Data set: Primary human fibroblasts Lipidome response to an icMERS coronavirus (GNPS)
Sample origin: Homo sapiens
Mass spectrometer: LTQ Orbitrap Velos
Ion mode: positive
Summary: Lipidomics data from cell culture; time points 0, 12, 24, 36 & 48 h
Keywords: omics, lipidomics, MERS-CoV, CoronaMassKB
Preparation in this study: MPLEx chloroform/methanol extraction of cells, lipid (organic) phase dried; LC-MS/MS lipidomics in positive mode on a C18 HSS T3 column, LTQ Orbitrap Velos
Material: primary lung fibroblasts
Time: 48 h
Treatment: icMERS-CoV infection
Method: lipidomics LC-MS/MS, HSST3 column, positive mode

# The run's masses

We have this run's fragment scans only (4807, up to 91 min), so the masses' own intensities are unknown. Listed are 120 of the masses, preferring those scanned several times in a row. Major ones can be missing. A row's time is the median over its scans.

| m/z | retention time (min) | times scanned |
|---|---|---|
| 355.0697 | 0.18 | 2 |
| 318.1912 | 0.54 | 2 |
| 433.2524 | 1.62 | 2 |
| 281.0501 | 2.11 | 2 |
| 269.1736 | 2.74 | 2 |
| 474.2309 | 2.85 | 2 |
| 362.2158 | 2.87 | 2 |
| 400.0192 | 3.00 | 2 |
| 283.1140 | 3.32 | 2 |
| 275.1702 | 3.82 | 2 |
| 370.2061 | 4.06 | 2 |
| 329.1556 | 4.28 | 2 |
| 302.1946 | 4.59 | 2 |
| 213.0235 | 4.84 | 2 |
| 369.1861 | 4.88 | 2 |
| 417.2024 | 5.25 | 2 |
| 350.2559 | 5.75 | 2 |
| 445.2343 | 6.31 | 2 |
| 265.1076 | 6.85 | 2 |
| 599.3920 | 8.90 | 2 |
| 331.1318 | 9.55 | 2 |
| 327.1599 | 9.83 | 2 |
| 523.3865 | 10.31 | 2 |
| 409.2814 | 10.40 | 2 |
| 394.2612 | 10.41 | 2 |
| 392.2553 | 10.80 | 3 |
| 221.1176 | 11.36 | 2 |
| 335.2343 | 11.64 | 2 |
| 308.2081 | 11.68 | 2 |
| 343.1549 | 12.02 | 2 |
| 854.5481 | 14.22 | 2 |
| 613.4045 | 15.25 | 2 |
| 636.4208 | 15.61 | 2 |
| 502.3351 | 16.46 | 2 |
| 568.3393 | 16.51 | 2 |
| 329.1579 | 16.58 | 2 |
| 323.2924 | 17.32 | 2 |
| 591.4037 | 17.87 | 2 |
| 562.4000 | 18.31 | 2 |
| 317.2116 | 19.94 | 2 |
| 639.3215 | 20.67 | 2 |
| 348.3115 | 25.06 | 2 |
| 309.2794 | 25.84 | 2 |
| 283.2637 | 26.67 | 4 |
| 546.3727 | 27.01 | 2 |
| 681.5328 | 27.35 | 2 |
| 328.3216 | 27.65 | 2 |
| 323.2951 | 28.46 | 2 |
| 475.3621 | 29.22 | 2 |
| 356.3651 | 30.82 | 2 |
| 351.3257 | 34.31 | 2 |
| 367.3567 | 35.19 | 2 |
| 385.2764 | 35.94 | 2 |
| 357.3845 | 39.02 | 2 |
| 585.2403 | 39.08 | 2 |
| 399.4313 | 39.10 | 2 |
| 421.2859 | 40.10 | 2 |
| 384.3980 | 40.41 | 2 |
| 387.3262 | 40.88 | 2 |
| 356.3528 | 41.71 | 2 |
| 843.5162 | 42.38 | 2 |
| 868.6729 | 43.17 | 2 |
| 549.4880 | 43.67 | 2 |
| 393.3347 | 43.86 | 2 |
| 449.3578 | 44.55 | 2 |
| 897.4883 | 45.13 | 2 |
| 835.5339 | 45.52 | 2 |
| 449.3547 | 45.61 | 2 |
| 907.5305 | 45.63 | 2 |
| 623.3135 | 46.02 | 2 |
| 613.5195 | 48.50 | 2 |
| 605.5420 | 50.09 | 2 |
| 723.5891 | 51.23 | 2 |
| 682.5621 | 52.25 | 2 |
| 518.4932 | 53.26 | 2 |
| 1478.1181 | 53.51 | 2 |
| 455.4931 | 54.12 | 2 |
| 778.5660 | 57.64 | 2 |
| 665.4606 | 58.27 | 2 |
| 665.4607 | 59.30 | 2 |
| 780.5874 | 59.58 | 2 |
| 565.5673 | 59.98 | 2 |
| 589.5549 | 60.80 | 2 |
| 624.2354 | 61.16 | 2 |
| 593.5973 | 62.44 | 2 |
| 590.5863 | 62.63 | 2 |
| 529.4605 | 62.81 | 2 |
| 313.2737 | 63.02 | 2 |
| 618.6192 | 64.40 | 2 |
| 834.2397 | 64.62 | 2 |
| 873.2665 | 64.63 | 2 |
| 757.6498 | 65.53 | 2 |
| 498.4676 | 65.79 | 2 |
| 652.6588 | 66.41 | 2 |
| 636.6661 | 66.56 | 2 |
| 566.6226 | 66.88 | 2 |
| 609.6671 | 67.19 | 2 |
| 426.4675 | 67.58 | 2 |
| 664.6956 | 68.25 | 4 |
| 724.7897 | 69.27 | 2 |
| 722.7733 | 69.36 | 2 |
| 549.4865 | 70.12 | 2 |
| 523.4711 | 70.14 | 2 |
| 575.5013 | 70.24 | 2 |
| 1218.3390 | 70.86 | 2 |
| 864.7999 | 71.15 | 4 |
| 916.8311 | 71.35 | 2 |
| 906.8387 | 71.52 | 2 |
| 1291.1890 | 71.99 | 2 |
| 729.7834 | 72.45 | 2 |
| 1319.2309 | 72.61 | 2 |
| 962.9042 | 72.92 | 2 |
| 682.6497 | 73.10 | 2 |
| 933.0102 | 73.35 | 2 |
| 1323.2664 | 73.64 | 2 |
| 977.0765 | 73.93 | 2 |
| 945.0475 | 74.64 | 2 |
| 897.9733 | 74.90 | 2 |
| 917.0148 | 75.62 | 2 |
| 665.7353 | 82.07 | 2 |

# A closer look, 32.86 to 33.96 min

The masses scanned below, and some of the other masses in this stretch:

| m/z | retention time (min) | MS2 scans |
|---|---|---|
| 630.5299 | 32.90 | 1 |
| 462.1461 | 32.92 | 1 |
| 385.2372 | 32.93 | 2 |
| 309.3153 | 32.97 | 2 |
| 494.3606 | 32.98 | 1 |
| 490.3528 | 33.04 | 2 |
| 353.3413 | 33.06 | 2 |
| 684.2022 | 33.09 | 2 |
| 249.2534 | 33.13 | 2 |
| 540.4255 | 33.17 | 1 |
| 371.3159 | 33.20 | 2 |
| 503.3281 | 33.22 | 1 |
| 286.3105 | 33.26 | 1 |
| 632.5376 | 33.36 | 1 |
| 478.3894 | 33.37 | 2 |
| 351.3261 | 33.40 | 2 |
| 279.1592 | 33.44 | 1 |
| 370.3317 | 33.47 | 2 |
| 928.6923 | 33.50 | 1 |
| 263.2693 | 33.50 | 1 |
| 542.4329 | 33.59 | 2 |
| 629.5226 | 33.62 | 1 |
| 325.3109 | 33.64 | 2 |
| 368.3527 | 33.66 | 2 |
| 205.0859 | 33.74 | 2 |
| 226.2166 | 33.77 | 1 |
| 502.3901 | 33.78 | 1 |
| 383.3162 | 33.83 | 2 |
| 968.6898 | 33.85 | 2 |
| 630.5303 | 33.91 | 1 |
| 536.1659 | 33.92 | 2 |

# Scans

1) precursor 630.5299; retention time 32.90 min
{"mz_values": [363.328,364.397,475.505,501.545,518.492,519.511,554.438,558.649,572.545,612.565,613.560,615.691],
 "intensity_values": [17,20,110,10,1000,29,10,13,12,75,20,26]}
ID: Ranked ion formulas (unconfirmed): C36H72NO7+, score 0.53. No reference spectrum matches.

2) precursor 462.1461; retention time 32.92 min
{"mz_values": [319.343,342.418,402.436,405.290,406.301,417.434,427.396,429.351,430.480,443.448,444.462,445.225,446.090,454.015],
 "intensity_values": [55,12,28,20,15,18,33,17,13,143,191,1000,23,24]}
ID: Best ion formula, uncertain: C22H30ClNNaO4S+. A better scan would help confirm this. Some main peaks are unassigned, so the spectrum may be mixed.

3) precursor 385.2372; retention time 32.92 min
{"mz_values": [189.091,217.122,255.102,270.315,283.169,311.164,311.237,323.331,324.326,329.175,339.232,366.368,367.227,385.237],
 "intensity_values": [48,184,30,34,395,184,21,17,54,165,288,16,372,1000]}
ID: Ion formula C24H33O4+; adduct and structure open. Confidence 1.00.
Fragment ions: 189.091 C12H13O2+ (loss of C12H20O2) | 217.122 C14H17O2+ (loss of C10H16O2) | 255.102 C16H15O3+ (loss of C8H18O) | 283.169 C19H23O2+ (loss of C5H10O2) | 311.164 C20H23O3+ (loss of C4H10O) | 311.237 C22H31O+ (loss of C2H2O3) | 329.175 C20H25O4+ (loss of C4H8) | 339.232 C23H31O2+ (loss of CH2O2) | 367.227 C24H31O3+ (loss of H2O) | 385.237 C24H33O4+ precursor

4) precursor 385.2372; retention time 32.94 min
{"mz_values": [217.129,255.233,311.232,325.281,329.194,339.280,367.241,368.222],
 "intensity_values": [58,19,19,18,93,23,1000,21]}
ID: Ion formula C24H33O4+; adduct and structure open. A better scan would help confirm this. Some main peaks are unassigned, so the spectrum may be mixed.

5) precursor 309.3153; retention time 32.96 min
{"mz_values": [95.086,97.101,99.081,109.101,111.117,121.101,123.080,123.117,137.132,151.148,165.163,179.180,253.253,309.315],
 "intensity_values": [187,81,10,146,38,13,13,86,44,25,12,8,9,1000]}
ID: Ion formula C21H41O+; adduct and structure open. Confidence 1.00.
Fragment ions: 95.086 C7H11+ | 97.101 C7H13+ | 99.081 C6H11O+ | 109.101 C8H13+ | 111.117 C8H15+ (loss of C13H26O) | 121.101 C9H13+ | 123.117 C9H15+ (loss of C12H26O) | 137.132 C10H17+ (loss of C11H24O) | 151.148 C11H19+ (loss of C10H22O) | 165.163 C12H21+ (loss of C9H20O) | 179.180 C13H23+ (loss of C8H18O) | 253.253 C17H33O+ (loss of C4H8) | 309.315 C21H41O+ precursor

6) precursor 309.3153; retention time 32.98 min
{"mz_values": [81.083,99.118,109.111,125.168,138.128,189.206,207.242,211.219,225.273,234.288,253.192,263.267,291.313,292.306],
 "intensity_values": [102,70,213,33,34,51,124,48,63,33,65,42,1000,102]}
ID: Ion formula C21H41O+; adduct and structure open. A better scan would help confirm this. Some main peaks are unassigned, so the spectrum may be mixed.

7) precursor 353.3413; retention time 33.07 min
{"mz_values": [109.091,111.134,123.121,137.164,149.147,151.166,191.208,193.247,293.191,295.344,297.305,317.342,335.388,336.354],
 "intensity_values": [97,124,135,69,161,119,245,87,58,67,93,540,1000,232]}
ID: Ion formula C23H45O2+; adduct and structure open. A better scan would help confirm this. Some main peaks are unassigned, so the spectrum may be mixed.

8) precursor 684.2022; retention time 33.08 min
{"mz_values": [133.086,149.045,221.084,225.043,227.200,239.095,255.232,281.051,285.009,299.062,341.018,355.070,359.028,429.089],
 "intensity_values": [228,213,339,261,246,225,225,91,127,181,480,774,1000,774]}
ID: Reads as siloxane background ion. Confidence 0.95.

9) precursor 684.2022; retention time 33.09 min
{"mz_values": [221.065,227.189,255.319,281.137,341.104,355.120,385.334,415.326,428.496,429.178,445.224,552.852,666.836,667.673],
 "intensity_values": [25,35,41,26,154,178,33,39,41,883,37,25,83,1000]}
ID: Reads as siloxane background ion. A better scan would help confirm this. Confidence 0.93.

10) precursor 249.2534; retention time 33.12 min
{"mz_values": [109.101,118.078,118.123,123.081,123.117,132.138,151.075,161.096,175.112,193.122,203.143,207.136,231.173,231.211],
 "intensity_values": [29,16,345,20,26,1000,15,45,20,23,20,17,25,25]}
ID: Fragments with one fitting formula: 132.138 C7H18NO+, 118.123 C6H16NO+. Formula: undetermined. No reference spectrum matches.

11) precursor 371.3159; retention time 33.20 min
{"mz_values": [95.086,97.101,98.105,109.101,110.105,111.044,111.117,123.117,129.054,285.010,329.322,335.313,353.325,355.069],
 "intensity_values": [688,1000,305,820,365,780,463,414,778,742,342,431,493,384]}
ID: Likely formula C22H42O4 ([M+H]+, ion C22H43O4+). Confidence 0.94.
Fragment ions: 95.086 C7H11+ | 97.101 C7H13+ | 109.101 C8H13+ | 111.044 C6H7O2+ | 111.117 C8H15+ | 123.117 C9H15+ | 129.054 C6H9O3+
Possible structures for C22H42O4 [M+H]+ (probability): Di(2-ethylhexyl) adipate, CCCCC(CC)COC(=O)CCCCC(=O)OCC(CC)CCCC (0.15) | 6-hexadecoxy-6-oxohexanoic acid, CCCCCCCCCCCCCCCCOC(=O)CCCCC(=O)O (0.10) | 6-(2-hexyldecoxy)-6-oxohexanoic acid, CCCCCCCCC(CCCCCC)COC(=O)CCCCC(=O)O (0.04) | Dioctyl adipate, CCCCCCCCOC(=O)CCCCC(=O)OCCCCCCCC (0.03) | something else (0.68)

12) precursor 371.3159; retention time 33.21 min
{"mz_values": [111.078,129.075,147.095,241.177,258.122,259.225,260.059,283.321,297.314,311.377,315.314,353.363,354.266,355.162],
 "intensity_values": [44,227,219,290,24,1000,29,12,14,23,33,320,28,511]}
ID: Ion formula C22H43O4+; adduct and structure open. A better scan would help confirm this. Some main peaks are unassigned, so the spectrum may be mixed.

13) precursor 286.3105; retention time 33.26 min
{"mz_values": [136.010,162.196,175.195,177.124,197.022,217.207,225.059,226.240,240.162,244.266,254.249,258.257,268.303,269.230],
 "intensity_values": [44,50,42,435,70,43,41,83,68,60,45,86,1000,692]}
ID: Best ion formula, uncertain: C18H40NO+.

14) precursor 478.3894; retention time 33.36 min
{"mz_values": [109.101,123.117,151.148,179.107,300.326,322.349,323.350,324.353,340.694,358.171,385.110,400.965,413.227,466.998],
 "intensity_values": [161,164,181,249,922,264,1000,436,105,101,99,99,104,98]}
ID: Fragments with one fitting formula: 123.117 C9H15+, 109.101 C8H13+. Formula: undetermined. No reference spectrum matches.

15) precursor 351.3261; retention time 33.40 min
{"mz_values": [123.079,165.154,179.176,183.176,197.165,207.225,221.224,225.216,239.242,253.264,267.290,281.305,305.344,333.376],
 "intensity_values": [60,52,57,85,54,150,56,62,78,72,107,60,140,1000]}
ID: Ion formula C23H43O2+; adduct and structure open. A better scan would help confirm this. Some main peaks are unassigned, so the spectrum may be mixed.

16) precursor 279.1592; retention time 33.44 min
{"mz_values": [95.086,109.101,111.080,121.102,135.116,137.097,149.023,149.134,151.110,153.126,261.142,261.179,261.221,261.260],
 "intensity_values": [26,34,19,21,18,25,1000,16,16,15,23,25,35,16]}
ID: [M+H]+ of C16H22O4; a weak lead is Dibutyl phthalate, CCCCOC(=O)c1ccccc1C(=O)OCCCC or something close to it. Confidence 0.51. Class: Benzene and substituted derivatives.
Fragment ions: 149.023 C8H5O3+ (loss of C8H18O)

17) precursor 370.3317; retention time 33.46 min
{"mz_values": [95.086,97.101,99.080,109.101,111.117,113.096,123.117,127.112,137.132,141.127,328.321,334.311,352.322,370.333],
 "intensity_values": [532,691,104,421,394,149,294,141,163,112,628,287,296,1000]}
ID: Likely formula C22H43NO3 ([M+H]+, ion C22H44NO3+). Confidence 0.95.
Fragment ions: 95.086 C7H11+ | 97.101 C7H13+ | 99.080 C6H11O+ | 109.101 C8H13+ | 111.117 C8H15+ | 113.096 C7H13O+ | 123.117 C9H15+ | 127.112 C8H15O+ | 137.132 C10H17+ | 141.127 C9H17O+ | 328.321 C20H42NO2+ (loss of C2H2O) | 334.311 C22H40NO+ (loss of 2 H2O) | 352.322 C22H42NO2+ (loss of H2O) | 370.333 C22H44NO3+ precursor

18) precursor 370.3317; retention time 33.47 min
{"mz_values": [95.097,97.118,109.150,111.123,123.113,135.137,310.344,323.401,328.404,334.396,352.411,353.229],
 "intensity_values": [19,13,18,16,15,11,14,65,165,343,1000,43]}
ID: Ion formula C22H44NO3+; adduct and structure open. A better scan would help confirm this. Some main peaks are unassigned, so the spectrum may be mixed.

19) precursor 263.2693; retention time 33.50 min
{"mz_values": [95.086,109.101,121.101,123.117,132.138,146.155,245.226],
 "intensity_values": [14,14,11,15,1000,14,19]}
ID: Best ion formula, uncertain: C14H35N2O2+. A better scan would help confirm this. Confidence 0.70.
Fragment ions: 132.138 C7H18NO+ (loss of C7H17NO)

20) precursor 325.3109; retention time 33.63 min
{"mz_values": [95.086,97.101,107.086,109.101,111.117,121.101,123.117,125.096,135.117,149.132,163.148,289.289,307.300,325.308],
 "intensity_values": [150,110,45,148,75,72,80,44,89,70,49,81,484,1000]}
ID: Likely formula C21H40O2 ([M+H]+, ion C21H41O2+). Confidence 0.94.
Fragment ions: 95.086 C7H11+ | 97.101 C7H13+ | 107.086 C8H11+ | 109.101 C8H13+ | 111.117 C8H15+ | 121.101 C9H13+ | 123.117 C9H15+ | 125.096 C8H13O+ | 135.117 C10H15+ | 149.132 C11H17+ | 163.148 C12H19+ | 289.289 C21H37+ (loss of 2 H2O) | 307.300 C21H39O+ (loss of H2O) | 325.308 C21H41O2+ precursor

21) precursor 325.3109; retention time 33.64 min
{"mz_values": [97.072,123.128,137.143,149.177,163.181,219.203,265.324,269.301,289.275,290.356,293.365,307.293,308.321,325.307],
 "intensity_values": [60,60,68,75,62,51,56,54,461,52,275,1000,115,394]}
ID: Ion formula C21H41O2+; adduct and structure open. A better scan would help confirm this. Some main peaks are unassigned, so the spectrum may be mixed.

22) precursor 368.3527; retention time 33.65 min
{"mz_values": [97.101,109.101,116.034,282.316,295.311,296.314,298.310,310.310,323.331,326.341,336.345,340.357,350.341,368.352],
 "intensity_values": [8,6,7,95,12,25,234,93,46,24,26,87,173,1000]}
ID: Ion formula C23H46NO2+; adduct and structure open. A better scan would help confirm this. Confidence 0.96.
Fragment ions: 282.316 C19H40N+ (loss of C4H6O2) | 298.310 C19H40NO+ (loss of C4H6O) | 310.310 C20H40NO+ (loss of C3H6O) | 323.331 C22H43O+ (loss of CH3NO) | 326.341 C21H44NO+ (loss of C2H2O) | 340.357 C22H46NO+ (loss of CO) | 350.341 C23H44NO+ (loss of H2O) | 368.352 C23H46NO2+ precursor

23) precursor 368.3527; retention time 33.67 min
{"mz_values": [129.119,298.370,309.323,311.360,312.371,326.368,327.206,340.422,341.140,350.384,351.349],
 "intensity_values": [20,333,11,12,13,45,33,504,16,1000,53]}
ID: Best ion formula, uncertain: C23H46NO2+. A better scan would help confirm this. Some main peaks are unassigned, so the spectrum may be mixed.

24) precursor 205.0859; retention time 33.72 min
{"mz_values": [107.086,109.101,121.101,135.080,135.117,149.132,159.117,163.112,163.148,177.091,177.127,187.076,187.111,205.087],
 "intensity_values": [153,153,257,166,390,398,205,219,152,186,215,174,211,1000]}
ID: Ion formula C12H13O3+; adduct and structure open. A better scan would help confirm this.

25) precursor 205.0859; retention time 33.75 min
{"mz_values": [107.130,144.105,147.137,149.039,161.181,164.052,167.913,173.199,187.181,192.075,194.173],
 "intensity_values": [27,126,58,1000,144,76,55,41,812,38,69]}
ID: Best ion formula, uncertain: C12H13O3+. A better scan would help confirm this. Some main peaks are unassigned, so the spectrum may be mixed.

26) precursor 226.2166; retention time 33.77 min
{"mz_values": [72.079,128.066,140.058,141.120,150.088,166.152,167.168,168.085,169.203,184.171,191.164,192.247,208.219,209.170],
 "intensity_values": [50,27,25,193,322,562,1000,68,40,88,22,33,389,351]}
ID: Best ion formula, uncertain: C14H28NO+. A better scan would help confirm this. Some main peaks are unassigned, so the spectrum may be mixed.

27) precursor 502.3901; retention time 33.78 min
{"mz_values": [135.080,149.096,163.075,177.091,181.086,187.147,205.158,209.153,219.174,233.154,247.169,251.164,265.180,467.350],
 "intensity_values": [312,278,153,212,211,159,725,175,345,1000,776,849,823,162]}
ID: Losses from the precursor: H2O + NH3 to 467.350. Ranked ion formulas (unconfirmed): C31H52NO4+, score 0.77. If C31H52NO4+: fragments: 467.350 C31H47O3+, 265.180 C16H25O3+, 251.164 C15H23O3+, 247.169 C16H23O2+, 233.154 C15H21O2+, 219.174 C15H23O+, 209.153 C13H21O2+, 205.158 C14H21O+, 187.147 C14H19+, 181.086 C10H13O3+, 177.091 C11H13O2+, 163.075 C10H11O2+, 149.096 C10H13O+, 135.080 C9H11O+. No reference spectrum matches.

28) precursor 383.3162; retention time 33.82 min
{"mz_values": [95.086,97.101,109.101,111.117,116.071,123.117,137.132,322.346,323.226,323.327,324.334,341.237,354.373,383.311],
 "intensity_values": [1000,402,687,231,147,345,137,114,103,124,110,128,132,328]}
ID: Best ion formula, uncertain: C23H43O4+. Confidence 0.56.
Fragment ions: 95.086 C7H11+ | 97.101 C7H13+ | 109.101 C8H13+ | 111.117 C8H15+ | 123.117 C9H15+ | 137.132 C10H17+

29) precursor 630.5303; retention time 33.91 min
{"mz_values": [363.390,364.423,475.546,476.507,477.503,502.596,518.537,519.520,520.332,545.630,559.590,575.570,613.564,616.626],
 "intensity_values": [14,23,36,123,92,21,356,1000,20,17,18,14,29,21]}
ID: Reads as inorganic or metal-containing ion. A better scan would help confirm this. Confidence 0.78.

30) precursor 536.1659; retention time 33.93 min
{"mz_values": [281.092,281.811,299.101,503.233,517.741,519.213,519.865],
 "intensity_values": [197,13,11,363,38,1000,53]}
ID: Reads as siloxane background ion. A better scan would help confirm this. Confidence 0.93.

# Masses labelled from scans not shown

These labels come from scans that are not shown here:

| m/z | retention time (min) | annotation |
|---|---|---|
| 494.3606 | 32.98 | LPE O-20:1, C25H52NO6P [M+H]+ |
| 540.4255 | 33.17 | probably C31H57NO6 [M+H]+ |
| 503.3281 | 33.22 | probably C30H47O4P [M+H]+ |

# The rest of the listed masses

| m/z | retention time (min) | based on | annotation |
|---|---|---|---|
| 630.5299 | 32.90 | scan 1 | unlabelled |
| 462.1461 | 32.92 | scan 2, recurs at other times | tentatively C22H30ClNNaO4S+ (the spectrum may be mixed) (perhaps background, or a peak's tail) |
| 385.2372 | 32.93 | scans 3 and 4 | C24H33O4+ |
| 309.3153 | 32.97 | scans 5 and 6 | C21H41O+ |
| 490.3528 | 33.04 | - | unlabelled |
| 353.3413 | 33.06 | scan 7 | probably C23H45O2+ (the spectrum may be mixed) |
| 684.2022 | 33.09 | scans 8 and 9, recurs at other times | probably a siloxane background ion (perhaps background, or a peak's tail) |
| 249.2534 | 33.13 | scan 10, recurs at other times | unlabelled (perhaps background, or a peak's tail) |
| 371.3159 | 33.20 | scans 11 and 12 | probably C22H42O4 [M+H]+ |
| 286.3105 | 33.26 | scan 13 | tentatively C18H40NO+ |
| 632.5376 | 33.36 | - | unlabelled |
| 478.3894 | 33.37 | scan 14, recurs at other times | unlabelled (perhaps background, or a peak's tail) |
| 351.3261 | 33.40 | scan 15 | probably C23H43O2+ (the spectrum may be mixed) |
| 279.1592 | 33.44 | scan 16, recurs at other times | tentatively Dibutyl phthalate or an isomer, C16H22O4 [M+H]+, usually a lab contaminant (perhaps background, or a peak's tail) |
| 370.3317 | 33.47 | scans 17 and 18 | probably C22H43NO3 [M+H]+ |
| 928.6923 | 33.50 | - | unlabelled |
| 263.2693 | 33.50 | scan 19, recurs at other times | tentatively C14H35N2O2+ (perhaps background, or a peak's tail) |
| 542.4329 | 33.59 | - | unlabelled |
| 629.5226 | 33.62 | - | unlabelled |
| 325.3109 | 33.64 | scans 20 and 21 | probably C21H40O2 [M+H]+ |
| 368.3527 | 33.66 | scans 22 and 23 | probably C23H46NO2+ |
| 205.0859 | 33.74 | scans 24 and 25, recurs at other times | probably C12H13O3+ (perhaps background, or a peak's tail) |
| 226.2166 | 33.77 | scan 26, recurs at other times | tentatively C14H28NO+ (the spectrum may be mixed) (perhaps background, or a peak's tail) |
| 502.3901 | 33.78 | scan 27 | unlabelled |
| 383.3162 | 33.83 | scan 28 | tentatively C23H43O4+ |
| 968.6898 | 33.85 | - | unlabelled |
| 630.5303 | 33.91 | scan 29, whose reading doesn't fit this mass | unlabelled |
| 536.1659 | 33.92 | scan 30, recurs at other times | probably a siloxane background ion (perhaps background, or a peak's tail) |